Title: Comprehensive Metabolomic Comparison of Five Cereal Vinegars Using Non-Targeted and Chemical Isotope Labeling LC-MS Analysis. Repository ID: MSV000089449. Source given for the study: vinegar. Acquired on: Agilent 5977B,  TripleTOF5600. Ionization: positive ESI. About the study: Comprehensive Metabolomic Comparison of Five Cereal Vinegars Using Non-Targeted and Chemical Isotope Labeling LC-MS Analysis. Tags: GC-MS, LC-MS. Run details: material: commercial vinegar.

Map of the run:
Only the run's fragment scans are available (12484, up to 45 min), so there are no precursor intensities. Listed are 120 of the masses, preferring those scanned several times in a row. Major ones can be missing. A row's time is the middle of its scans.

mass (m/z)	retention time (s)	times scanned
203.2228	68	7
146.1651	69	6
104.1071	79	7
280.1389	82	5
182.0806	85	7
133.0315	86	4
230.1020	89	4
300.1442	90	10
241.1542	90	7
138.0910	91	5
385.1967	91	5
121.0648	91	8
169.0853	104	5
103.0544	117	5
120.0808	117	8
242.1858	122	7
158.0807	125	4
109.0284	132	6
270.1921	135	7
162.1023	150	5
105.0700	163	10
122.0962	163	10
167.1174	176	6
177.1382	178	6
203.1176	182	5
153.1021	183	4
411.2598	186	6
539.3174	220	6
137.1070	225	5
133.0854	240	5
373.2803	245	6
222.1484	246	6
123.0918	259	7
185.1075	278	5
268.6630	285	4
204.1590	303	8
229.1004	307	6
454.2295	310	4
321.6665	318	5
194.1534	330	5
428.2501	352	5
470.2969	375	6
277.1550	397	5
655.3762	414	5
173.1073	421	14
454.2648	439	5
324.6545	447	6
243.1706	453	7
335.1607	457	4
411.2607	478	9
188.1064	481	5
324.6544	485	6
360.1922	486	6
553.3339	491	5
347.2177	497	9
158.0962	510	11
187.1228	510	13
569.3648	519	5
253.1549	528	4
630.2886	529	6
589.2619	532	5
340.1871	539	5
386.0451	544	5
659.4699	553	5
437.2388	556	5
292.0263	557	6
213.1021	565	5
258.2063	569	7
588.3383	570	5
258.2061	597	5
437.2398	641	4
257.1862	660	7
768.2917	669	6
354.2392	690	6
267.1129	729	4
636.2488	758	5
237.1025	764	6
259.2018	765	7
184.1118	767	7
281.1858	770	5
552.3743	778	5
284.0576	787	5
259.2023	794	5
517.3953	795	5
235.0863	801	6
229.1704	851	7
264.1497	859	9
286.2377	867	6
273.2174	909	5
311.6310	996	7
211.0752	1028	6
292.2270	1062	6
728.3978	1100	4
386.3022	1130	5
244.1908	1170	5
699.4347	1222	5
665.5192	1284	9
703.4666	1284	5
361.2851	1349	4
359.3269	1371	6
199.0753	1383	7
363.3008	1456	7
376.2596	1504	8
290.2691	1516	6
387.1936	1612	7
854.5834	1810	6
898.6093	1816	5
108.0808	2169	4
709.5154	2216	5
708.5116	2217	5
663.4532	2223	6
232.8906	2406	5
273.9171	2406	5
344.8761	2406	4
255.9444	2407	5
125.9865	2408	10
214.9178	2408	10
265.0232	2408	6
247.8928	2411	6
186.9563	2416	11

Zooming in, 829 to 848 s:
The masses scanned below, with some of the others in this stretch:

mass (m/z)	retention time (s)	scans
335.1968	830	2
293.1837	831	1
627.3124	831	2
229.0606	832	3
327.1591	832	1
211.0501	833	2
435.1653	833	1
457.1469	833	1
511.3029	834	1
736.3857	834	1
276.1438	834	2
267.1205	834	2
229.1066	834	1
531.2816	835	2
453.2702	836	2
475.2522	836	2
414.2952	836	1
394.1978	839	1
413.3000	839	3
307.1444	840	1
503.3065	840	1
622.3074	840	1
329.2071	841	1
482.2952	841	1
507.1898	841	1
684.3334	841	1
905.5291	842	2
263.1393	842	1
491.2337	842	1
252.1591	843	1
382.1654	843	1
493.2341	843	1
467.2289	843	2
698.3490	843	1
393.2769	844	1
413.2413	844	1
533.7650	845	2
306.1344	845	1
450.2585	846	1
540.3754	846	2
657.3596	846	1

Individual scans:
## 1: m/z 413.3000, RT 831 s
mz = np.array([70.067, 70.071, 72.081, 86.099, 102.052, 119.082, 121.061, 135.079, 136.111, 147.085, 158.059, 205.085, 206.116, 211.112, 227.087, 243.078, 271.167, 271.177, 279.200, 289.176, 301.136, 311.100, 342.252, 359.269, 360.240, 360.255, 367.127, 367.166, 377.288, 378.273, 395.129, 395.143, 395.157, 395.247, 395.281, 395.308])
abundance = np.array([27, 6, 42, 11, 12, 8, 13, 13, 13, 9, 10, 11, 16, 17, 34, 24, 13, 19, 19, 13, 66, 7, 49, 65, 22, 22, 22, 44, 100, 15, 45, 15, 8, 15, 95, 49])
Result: Tentative composition C22H41N2O5+. This ion alone may not settle the call.

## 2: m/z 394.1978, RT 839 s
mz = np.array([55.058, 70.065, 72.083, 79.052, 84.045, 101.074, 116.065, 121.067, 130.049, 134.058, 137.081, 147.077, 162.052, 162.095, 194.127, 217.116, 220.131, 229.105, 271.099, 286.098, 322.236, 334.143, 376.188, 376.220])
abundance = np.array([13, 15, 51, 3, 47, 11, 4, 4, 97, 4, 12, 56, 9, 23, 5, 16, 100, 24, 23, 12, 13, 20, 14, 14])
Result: Precursor loses H2O to 376.188. By mass alone: 84.045 C4H6NO+, 70.065 C4H8N+. Commonly read as 84.045 (glutamate or glutamine fragment), though other structures fit.

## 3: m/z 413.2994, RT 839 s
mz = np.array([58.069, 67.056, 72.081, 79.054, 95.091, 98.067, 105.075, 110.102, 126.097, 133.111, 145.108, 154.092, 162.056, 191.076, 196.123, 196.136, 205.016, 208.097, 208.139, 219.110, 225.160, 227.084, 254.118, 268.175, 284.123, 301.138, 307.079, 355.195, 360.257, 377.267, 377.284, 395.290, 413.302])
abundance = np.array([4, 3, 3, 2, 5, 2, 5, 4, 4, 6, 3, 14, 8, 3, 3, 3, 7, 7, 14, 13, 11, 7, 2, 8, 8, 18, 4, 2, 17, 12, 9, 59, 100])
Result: Precursor loses H2O to 395.290. By mass alone: 72.081 C4H10N+.

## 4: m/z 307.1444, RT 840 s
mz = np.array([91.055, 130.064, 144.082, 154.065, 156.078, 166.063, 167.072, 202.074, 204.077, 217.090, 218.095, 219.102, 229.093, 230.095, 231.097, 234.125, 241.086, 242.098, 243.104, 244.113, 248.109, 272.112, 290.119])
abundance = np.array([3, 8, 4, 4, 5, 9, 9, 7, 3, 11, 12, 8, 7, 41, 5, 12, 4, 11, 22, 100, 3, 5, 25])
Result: Likely formula C19H18N2O2 ([M+H]+, ion C19H19N2O2+).
Candidates for C19H18N2O2 [M+H]+, with the chance of each: 21% O=C(O)C1Cc2c([nH]c3ccccc23)C(Cc2ccccc2)N1 | 3% CC1(c2ccccc2)NC(C(=O)O)Cc2c1[nH]c1ccccc21 | 76% none of these
Peak assignments: 130.064 C9H8N+ | 144.082 C10H10N+ | 217.090 C16H11N+• | 218.095 C16H12N+ (loss of C3H7NO2) | 230.095 C17H12N+ (loss of C2H7NO2) | 242.098 C18H12N+ | 243.104 C18H13N+• | 244.113 C18H14N+ (loss of CH5NO2) | 290.119 C19H16NO2+ (loss of NH3)

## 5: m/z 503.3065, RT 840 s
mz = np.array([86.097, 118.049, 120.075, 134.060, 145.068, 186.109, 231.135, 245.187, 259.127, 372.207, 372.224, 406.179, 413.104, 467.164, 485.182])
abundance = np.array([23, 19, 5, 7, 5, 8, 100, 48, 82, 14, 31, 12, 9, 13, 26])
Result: Likely formula C23H42N4O8 ([M+H]+, ion C23H43N4O8+).
Peak assignments: 86.097 C5H12N+ | 118.049 C4H8NO3+ | 134.060 C8H8NO+ | 231.135 C10H19N2O4+ | 245.187 C12H25N2O3+ | 259.127 C11H19N2O5+ | 372.207 C21H28N2O4+•

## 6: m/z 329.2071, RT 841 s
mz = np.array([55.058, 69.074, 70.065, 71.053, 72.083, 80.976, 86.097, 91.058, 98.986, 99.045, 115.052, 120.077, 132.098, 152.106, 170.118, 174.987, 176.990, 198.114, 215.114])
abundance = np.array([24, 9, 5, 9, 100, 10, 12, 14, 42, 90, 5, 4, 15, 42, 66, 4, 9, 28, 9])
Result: Likely formula C16H28N2O5 ([M+H]+, ion C16H29N2O5+). Class: Carboxylic acids and derivatives.
Candidates for C16H28N2O5 [M+H]+, with the chance of each: 17% CC(=O)CCC(=O)NC(C(=O)NC(CC(C)C)C(=O)O)C(C)C (in silico) | 83% none of these
Peak assignments: 70.065 C4H8N+ | 86.097 C5H12N+ | 99.045 C5H7O2+ | 152.106 C9H14NO+ | 170.118 C9H16NO2+ | 198.114 C10H16NO3+

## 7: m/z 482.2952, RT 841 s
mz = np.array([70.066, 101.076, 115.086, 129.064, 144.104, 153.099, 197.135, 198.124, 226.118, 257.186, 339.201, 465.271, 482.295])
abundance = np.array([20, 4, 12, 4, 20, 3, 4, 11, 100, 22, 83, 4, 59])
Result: By mass alone: 115.086 C5H11N2O+, 70.066 C4H8N+. Commonly read as 70.066 (proline immonium), though other structures fit.

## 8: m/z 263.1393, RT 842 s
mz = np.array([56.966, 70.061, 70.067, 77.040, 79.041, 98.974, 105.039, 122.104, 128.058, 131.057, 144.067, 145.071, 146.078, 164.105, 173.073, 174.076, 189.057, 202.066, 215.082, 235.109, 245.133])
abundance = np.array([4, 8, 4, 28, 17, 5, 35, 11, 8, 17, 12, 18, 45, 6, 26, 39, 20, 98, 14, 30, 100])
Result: Precursor loses C2H4 to 235.109. By mass alone: 77.040 C6H5+.

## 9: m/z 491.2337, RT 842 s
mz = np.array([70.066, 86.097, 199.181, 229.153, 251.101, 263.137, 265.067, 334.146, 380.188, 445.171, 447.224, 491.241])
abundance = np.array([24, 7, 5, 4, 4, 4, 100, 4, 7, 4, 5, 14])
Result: By mass alone: 86.097 C5H12N+, 70.066 C4H8N+. Commonly read as 70.066 (proline immonium), though other structures fit.

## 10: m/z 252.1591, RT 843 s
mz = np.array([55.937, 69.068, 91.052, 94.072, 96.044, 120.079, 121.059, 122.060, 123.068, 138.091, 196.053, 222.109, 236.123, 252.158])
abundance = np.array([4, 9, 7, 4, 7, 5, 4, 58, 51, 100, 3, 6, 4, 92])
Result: Likely formula C14H21NO3 ([M+H]+, ion C14H22NO3+).
Peak assignments: 96.044 C5H6NO+ | 122.060 C7H8NO+ | 123.068 C7H9NO+• | 138.091 C8H12NO+ | 252.158 C14H22NO3+ precursor

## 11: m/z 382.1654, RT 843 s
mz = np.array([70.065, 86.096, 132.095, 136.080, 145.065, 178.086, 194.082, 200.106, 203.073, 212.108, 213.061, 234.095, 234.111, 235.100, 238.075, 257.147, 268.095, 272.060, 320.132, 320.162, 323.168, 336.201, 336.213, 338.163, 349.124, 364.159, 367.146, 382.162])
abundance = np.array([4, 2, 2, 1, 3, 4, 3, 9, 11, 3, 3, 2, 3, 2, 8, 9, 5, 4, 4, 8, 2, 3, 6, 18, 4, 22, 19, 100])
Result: By mass alone: 86.096 C5H12N+, 70.065 C4H8N+. Commonly read as 70.065 (proline immonium), though other structures fit.

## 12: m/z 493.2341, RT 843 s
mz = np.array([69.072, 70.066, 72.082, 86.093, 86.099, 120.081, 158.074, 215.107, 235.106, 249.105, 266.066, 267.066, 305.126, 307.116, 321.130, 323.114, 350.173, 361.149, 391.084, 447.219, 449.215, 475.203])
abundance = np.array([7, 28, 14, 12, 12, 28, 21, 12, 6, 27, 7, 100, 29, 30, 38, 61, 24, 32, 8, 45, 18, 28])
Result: By mass alone: 120.081 C8H10N+, 70.066 C4H8N+. Commonly read as 120.081 (phenylalanine immonium), 70.066 (proline immonium), though other structures fit.

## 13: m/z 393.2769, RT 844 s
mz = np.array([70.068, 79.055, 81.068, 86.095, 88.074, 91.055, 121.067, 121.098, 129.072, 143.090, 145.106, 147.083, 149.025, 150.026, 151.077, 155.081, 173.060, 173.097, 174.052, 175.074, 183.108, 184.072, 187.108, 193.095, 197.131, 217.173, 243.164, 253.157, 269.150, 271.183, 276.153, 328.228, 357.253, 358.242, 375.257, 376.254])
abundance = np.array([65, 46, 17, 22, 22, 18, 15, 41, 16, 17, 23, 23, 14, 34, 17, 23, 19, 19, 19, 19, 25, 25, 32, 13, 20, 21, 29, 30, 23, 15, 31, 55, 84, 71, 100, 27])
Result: Precursor loses H2O + NH3 to 358.242. By mass alone: 91.055 C7H7+, 79.055 C6H7+. Commonly read as 91.055 (benzyl or tropylium), though other structures fit.

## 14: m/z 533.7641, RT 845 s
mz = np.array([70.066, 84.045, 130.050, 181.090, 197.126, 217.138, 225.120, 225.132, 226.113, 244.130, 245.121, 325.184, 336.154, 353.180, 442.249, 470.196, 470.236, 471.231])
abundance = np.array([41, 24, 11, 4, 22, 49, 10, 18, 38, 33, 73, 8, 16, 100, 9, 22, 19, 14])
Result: By mass alone: 130.050 C5H8NO3+, 84.045 C4H6NO+, 70.066 C4H8N+. Commonly read as 84.045 (glutamate or glutamine fragment), 70.066 (proline immonium), though other structures fit.

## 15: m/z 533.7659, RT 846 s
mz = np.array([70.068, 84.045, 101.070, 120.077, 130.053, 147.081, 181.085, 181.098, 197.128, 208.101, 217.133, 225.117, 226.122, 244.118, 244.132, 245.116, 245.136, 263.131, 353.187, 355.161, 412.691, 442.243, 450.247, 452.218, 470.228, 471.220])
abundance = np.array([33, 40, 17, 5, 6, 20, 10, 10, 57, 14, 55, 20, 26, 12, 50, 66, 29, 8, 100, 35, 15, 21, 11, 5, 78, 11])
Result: By mass alone: 101.070 C4H9N2O+, 84.045 C4H6NO+. Commonly read as 84.045 (glutamate or glutamine fragment), though other structures fit.

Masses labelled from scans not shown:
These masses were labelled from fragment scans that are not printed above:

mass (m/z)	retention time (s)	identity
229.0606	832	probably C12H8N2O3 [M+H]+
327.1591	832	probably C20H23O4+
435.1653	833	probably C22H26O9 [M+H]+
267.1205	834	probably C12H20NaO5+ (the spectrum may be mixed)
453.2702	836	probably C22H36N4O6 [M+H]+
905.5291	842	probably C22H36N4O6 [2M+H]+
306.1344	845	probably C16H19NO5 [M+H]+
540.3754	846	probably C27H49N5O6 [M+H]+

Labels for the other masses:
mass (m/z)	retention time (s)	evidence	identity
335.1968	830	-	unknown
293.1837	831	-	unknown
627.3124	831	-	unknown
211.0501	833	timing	probably [M+H-H2O]+ of the molecule that gives 229.0606 (C12H8N2O3)
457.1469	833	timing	probably [M+Na]+ of the molecule that gives 435.1653 (C22H26O9)
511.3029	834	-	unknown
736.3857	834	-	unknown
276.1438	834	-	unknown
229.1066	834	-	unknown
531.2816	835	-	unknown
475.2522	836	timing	probably [M+Na]+ of the molecule that gives 453.2702 (C22H36N4O6)
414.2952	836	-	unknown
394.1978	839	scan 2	unknown
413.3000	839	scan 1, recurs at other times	tentatively C22H41N2O5+ (perhaps background, or a peak's tail)
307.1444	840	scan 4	probably C19H18N2O2 [M+H]+
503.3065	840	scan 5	probably C23H42N4O8 [M+H]+
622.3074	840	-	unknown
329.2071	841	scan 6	probably C16H28N2O5 [M+H]+
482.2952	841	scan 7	unknown
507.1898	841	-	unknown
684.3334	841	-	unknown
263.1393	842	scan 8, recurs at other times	unknown (perhaps background, or a peak's tail)
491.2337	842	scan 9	unknown
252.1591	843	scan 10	probably C14H21NO3 [M+H]+
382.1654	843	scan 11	unknown
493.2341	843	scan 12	unknown
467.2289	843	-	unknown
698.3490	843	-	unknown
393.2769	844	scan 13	unknown
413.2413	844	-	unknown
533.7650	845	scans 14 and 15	unknown
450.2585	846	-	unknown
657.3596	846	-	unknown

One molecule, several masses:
- At 832 s, 2 masses probably come from one molecule, C12H8N2O3: 229.0606 [M+H]+ and 211.0501 [M+H-H2O]+.
- At 833 s, 2 masses probably come from one molecule, C22H26O9: 435.1653 [M+H]+ and 457.1469 [M+Na]+.
- At 836 s, 2 masses probably come from one molecule, C22H36N4O6: 453.2702 [M+H]+ and 475.2522 [M+Na]+.